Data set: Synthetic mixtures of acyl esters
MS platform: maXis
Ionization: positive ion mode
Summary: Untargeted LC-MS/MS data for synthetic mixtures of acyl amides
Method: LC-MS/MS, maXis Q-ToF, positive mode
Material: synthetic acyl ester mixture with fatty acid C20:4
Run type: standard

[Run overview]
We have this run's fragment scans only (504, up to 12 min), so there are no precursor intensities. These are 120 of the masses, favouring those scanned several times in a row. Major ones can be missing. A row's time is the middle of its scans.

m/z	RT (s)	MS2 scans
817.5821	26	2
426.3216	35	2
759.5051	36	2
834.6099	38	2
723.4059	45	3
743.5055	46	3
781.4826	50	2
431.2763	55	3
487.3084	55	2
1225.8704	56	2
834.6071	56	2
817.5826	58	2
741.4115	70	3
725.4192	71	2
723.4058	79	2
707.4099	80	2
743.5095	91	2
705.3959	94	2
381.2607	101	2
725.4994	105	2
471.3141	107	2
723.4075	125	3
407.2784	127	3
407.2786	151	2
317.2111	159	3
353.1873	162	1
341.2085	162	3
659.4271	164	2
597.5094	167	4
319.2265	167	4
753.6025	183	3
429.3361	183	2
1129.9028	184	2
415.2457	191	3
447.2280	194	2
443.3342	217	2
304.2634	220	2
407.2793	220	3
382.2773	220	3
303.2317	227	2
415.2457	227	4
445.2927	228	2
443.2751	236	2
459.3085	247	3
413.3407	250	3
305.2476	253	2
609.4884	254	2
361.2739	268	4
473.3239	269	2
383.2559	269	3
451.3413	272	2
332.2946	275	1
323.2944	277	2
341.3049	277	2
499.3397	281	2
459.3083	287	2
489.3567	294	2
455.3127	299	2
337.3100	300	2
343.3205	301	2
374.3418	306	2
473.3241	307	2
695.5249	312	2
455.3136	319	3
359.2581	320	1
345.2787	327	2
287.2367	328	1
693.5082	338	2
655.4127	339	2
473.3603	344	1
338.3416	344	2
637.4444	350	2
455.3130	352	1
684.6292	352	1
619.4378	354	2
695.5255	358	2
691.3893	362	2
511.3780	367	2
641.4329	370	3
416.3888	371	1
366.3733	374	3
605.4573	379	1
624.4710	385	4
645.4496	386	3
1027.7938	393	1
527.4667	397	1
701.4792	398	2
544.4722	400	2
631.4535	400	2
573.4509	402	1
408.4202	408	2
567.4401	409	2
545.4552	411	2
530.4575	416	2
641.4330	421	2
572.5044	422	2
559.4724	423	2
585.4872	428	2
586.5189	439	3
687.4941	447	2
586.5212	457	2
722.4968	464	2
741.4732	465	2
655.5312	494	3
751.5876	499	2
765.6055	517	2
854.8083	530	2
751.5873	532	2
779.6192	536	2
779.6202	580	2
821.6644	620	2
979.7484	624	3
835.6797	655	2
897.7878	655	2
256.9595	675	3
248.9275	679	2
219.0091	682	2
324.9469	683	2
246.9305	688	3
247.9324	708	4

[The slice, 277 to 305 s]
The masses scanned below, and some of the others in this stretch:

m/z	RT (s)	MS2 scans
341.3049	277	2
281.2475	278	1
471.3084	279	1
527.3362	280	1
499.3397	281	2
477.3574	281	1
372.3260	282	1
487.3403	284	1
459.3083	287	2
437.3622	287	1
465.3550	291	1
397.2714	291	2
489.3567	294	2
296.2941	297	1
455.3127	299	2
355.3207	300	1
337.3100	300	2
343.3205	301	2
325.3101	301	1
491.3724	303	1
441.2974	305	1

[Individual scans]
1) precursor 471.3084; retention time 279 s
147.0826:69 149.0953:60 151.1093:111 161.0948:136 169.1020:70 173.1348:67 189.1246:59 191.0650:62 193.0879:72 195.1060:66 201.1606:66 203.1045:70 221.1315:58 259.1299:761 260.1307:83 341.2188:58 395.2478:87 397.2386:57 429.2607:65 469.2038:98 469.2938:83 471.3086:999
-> Ion formula probably C27H44NaO5+.
Fragment ions: 149.0953: C10H13O+; 151.1093: C8H16NaO+; 161.0948: C11H13O+; 189.1246: C11H18NaO+; 203.1045: C11H16NaO2+; 221.1315: C17H17+; 259.1299: C14H20NaO3+; 429.2607: C24H38NaO5+ loss of C3H6; 471.3086: C27H44NaO5+ (precursor)

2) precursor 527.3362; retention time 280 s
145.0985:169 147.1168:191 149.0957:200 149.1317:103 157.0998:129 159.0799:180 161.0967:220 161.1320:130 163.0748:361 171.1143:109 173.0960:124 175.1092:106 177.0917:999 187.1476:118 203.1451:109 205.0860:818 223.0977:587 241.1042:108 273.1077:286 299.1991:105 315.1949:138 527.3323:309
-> Ion formula probably C32H47O6+.

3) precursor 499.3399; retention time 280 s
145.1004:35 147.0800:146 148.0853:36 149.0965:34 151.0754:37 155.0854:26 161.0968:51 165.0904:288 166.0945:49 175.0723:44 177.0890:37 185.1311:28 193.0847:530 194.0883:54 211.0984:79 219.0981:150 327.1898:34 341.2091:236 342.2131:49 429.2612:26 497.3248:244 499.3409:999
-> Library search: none. No formula scored well. Small ions: 151.0754 C9H11O2+.

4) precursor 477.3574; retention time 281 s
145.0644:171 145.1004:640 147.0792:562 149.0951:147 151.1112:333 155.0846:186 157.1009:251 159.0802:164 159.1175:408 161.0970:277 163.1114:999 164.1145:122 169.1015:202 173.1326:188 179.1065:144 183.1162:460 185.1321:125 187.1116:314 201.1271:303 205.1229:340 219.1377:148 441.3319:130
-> Ion formula probably C29H49O5+.
Fragment ions: 145.0644: C10H9O+; 147.0792: C10H11O+; 149.0951: C10H13O+; 151.1112: C10H15O+; 155.0846: C12H11+; 159.0802: C11H11O+; 163.1114: C11H15O+; 169.1015: C13H13+; 173.1326: C13H17+; 179.1065: C11H15O2+; 183.1162: C14H15+; 185.1321: C14H17+; 187.1116: C13H15O+; 201.1271: C14H17O+; 219.1377: C14H19O2+

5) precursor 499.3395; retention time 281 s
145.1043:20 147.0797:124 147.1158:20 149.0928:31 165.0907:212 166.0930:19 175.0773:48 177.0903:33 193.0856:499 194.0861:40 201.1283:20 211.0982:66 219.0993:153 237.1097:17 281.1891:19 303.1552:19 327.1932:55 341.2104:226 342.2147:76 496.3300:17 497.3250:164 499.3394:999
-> Ion formula probably C29H48NaO5+. This ion alone may not settle the call.
Fragment ions: 147.0797: C10H11O+; 147.1158: C11H15+; 149.0928: C8H14NaO+; 165.0907: C10H13O2+; 177.0903: C11H13O2+; 193.0856: C11H13O3+; 219.0993: C11H16NaO3+; 327.1932: C19H28NaO3+; 499.3394: C29H48NaO5+ (precursor)

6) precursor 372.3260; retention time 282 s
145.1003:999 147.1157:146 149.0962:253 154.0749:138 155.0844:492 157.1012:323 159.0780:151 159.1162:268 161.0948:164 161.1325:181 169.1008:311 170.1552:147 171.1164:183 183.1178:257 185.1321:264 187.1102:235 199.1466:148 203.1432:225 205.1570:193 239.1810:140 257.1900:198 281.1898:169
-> Ion formula probably C25H42NO+.
Fragment ions: 147.1157: C11H15+; 149.0962: C10H13O+; 155.0844: C12H11+; 161.0948: C11H13O+; 169.1008: C13H13+; 171.1164: C13H15+; 185.1321: C14H17+; 187.1102: C13H15O+; 199.1466: C15H19+; 203.1432: C14H19O+; 205.1570: C14H21O+; 257.1900: C18H25O+

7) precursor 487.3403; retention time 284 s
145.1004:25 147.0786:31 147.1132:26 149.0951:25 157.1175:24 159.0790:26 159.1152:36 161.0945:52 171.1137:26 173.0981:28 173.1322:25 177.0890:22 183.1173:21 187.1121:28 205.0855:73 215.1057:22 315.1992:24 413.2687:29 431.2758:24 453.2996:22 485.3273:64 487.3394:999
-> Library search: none. No formula scored well. Losses from the precursor: C4H8 to 431.2758. Small ions: 173.1322 C13H17+.

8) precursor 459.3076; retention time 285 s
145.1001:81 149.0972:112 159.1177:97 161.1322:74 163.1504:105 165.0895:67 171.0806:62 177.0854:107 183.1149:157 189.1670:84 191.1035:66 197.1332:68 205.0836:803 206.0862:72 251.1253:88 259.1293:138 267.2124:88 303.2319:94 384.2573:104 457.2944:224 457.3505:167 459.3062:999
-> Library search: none. No formula scored well.

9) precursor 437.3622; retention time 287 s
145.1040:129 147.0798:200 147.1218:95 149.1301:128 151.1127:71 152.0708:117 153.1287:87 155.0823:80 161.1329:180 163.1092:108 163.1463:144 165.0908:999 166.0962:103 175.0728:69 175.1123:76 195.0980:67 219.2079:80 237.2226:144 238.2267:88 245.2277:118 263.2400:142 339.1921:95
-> Ion formula probably C27H49O4+.
Fragment ions: 147.0798: C10H11O+; 165.0908: C10H13O2+

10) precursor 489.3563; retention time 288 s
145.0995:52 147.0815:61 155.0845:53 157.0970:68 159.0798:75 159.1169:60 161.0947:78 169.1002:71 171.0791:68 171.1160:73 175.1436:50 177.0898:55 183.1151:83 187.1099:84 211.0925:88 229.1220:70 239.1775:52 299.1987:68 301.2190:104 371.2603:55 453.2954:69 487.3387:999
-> Ion formula probably C30H49O5+. A better scan would help confirm this.

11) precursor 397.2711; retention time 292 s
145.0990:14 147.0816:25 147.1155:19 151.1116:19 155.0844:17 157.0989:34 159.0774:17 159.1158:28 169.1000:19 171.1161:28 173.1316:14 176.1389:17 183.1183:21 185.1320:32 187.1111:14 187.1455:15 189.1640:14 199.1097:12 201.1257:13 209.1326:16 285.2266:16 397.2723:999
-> Ion formula probably C24H38NaO3+.
Fragment ions: 147.1155: C11H15+; 151.1116: C10H15O+; 155.0844: C12H11+; 159.0774: C9H12NaO+; 169.1000: C13H13+; 171.1161: C13H15+; 173.1316: C13H17+; 185.1320: C14H17+; 187.1111: C13H15O+; 189.1640: C14H21+; 201.1257: C14H17O+; 209.1326: C16H17+; 397.2723: C24H38NaO3+ (precursor)

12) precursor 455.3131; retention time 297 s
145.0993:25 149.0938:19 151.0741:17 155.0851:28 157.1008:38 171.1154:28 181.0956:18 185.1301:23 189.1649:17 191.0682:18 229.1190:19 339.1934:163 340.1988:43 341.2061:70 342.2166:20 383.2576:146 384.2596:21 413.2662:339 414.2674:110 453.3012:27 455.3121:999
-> Ion C27H44NaO4+, likely [M+Na]+ of C27H44O4; structure open.
Fragment ions: 149.0938: C8H14NaO+; 151.0741: C9H11O2+; 155.0851: C12H11+; 171.1154: C13H15+; 229.1190: C13H18NaO2+; 339.1934: C20H28NaO3+; 341.2061: C20H30NaO3+; 413.2662: C24H38NaO4+ loss of C3H6; 455.3121: C27H44NaO4+ (precursor)

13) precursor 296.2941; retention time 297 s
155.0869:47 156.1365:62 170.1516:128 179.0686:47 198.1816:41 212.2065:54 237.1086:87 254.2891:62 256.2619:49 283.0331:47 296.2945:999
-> Ion formula probably C19H38NO+. A better scan would help confirm this.

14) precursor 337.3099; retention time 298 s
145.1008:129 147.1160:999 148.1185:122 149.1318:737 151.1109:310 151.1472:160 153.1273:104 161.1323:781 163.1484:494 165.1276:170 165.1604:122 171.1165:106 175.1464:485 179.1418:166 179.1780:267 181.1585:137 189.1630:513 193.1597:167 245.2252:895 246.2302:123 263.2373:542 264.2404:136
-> Ion C22H41O2+, likely [M+H]+ of C22H40O2; structure open. Likely class: Fatty Acyls.
Fragment ions: 147.1160: C11H15+; 151.1109: C10H15O+; 151.1472: C11H19+; 153.1273: C10H17O+; 163.1484: C12H19+; 165.1276: C11H17O+; 179.1418: C12H19O+; 179.1780: C13H23+; 181.1585: C12H21O+

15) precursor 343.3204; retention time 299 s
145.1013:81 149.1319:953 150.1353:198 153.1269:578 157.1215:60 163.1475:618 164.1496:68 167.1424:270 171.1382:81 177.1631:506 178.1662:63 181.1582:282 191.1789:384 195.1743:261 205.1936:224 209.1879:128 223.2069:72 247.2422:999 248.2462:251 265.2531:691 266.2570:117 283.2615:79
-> Ion C21H43O3+, likely [M+H]+ of C21H42O3; structure open.
Fragment ions: 153.1269: C10H17O+; 157.1215: C9H17O2+; 163.1475: C12H19+; 167.1424: C11H19O+; 171.1382: C10H19O2+; 177.1631: C13H21+; 181.1582: C12H21O+; 247.2422: C18H31+; 283.2615: C18H35O2+ loss of C3H8O

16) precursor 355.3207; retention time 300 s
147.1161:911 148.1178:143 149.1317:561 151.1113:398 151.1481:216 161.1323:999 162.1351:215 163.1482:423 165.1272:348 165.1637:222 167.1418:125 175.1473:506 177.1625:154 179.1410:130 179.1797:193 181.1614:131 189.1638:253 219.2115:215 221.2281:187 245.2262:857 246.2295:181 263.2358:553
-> Ion C22H43O3+, likely [M+H]+ of C22H42O3; structure open. Likely class: Fatty Acyls.
Fragment ions: 147.1161: C11H15+; 151.1113: C10H15O+; 151.1481: C11H19+; 163.1482: C12H19+; 165.1272: C11H17O+; 165.1637: C12H21+; 167.1418: C11H19O+; 175.1473: C13H19+; 177.1625: C13H21+; 179.1797: C13H23+; 189.1638: C14H21+

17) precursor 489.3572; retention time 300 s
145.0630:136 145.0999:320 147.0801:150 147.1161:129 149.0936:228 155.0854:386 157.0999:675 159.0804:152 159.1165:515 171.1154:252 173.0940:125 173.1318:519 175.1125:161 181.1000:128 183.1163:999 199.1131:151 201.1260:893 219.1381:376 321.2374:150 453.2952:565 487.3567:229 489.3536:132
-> Ion formula C30H49O5+; adduct and structure open.
Chance of each structure for C30H48O5 [M+H]+: euscaphic acid, CC1CCC2(C(=O)O)CCC3(C)C(=CCC4C5(C)CC(O)C(O)C(C)(C)C5CCC43C)C2C1(C)O 14%; Asiatic Acid, CC1CCC2(C(=O)O)CCC3(C)C(=CCC4C5(C)CC(O)C(O)C(C)(CO)C5CCC43C)C2C1C 4%; something else 82%
Fragment ions: 147.0801: C10H11O+; 147.1161: C11H15+; 155.0854: C12H11+; 159.0804: C11H11O+; 171.1154: C13H15+; 173.1318: C13H17+; 181.1000: C14H13+; 183.1163: C14H15+; 201.1260: C14H17O+; 219.1381: C14H19O2+; 489.3536: C30H49O5+ (precursor)

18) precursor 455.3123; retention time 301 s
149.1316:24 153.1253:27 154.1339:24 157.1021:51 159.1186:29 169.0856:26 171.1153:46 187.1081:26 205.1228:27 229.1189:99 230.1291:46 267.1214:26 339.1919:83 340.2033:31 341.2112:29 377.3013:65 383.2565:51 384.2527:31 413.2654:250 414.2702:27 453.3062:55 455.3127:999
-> Ion formula probably C27H44NaO4+.
Chance of each structure for C27H44O4 [M+Na]+: Calcitetrol, C=C1C(=CC=C2CCCC3(C)C2CCC3C(C)CCC(O)C(C)(C)O)CC(O)CC1O 25%; something else 75%
Fragment ions: 153.1253: C8H18NaO+; 169.0856: C9H13O3+; 171.1153: C13H15+; 187.1081: C11H16NaO+; 229.1189: C13H18NaO2+; 230.1291: C15H18O2+•; 339.1919: C20H28NaO3+; 413.2654: C24H38NaO4+ loss of C3H6

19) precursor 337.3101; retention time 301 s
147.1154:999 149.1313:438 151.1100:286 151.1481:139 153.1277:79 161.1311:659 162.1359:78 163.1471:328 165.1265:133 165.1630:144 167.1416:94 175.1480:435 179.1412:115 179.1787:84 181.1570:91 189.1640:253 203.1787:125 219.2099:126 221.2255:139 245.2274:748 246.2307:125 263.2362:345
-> Elutes with scan 16, and together they fit one molecule, C22H42O3, as [M+H]+ there and [M+H-H2O]+ here. The ion is then C22H41O2+.
Fragment ions: 147.1154: C11H15+; 151.1481: C11H19+; 153.1277: C10H17O+; 163.1471: C12H19+; 165.1265: C11H17O+; 165.1630: C12H21+; 167.1416: C11H19O+; 175.1480: C13H19+; 179.1787: C13H23+; 219.2099: C16H27+; 221.2255: C16H29+; 263.2362: C18H31O+ loss of C4H10O

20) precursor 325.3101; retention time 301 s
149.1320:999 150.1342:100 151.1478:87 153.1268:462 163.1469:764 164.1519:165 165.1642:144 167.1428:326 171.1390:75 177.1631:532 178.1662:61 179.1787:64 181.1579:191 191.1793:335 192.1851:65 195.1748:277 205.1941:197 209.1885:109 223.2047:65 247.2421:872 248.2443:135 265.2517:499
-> Elutes with scan 15, and the two masses fit one molecule, C21H42O3, as [M+H]+ there and [M+H-H2O]+ here. That would make the ion C21H41O2+.
Fragment ions: 151.1478: C11H19+; 153.1268: C10H17O+; 163.1469: C12H19+; 165.1642: C12H21+; 167.1428: C11H19O+; 177.1631: C13H21+; 179.1787: C13H23+; 181.1579: C12H21O+; 209.1885: C14H25O+; 223.2047: C15H27O+; 247.2421: C18H31+; 265.2517: C18H33O+ loss of C3H8O

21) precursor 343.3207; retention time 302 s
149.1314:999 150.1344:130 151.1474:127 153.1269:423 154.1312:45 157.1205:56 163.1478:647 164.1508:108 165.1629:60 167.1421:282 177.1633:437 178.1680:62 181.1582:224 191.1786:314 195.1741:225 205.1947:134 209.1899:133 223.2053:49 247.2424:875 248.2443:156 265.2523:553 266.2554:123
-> Ion C21H43O3+, likely [M+H]+ of C21H42O3; structure open. Likely class: Fatty Acyls.
Fragment ions: 151.1474: C11H19+; 153.1269: C10H17O+; 163.1478: C12H19+; 165.1629: C12H21+; 167.1421: C11H19O+; 177.1633: C13H21+; 181.1582: C12H21O+; 265.2523: C18H33O+

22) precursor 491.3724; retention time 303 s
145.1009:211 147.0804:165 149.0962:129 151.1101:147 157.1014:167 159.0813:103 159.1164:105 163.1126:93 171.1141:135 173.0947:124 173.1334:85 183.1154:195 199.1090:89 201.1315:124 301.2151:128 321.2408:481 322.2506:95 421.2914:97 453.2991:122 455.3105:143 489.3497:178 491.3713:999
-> Ion formula C30H51O5+; adduct and structure open.
Fragment ions: 147.0804: C10H11O+; 149.0962: C10H13O+; 173.0947: C12H13O+; 183.1154: C14H15+; 301.2151: C20H29O2+; 321.2408: C20H33O3+; 491.3713: C30H51O5+ (precursor)

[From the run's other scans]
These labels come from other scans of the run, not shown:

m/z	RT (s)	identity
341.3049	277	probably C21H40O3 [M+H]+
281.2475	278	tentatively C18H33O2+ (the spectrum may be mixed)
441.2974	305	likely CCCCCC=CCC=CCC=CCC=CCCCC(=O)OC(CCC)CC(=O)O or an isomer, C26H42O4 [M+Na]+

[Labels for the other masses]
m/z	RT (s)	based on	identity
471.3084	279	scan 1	tentatively C27H44NaO5+
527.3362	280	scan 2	tentatively C32H47O6+
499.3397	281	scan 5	tentatively C29H48NaO5+
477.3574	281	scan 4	tentatively C29H49O5+
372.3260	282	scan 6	tentatively C25H42NO+
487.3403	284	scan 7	unknown
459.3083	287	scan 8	unknown
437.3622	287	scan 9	tentatively C27H49O4+
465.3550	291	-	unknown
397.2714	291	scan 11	tentatively C24H38NaO3+
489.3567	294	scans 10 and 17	tentatively C30H49O5+
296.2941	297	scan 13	tentatively C19H38NO+
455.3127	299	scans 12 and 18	probably C27H44O4 [M+Na]+
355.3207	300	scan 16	probably C22H42O3 [M+H]+
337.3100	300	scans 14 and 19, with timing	probably [M+H-H2O]+ of the molecule that gives 355.3207 (C22H42O3)
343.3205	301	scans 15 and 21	probably C21H42O3 [M+H]+
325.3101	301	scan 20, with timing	probably [M+H-H2O]+ of the molecule that gives 343.3205 (C21H42O3)
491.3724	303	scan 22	C30H51O5+

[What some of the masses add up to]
- At 300 s, 2 masses probably come from one molecule, C22H42O3: 355.3207 [M+H]+ and 337.3100 [M+H-H2O]+.
- At 301 s, 2 masses probably come from one molecule, C21H42O3: 343.3205 [M+H]+ and 325.3101 [M+H-H2O]+.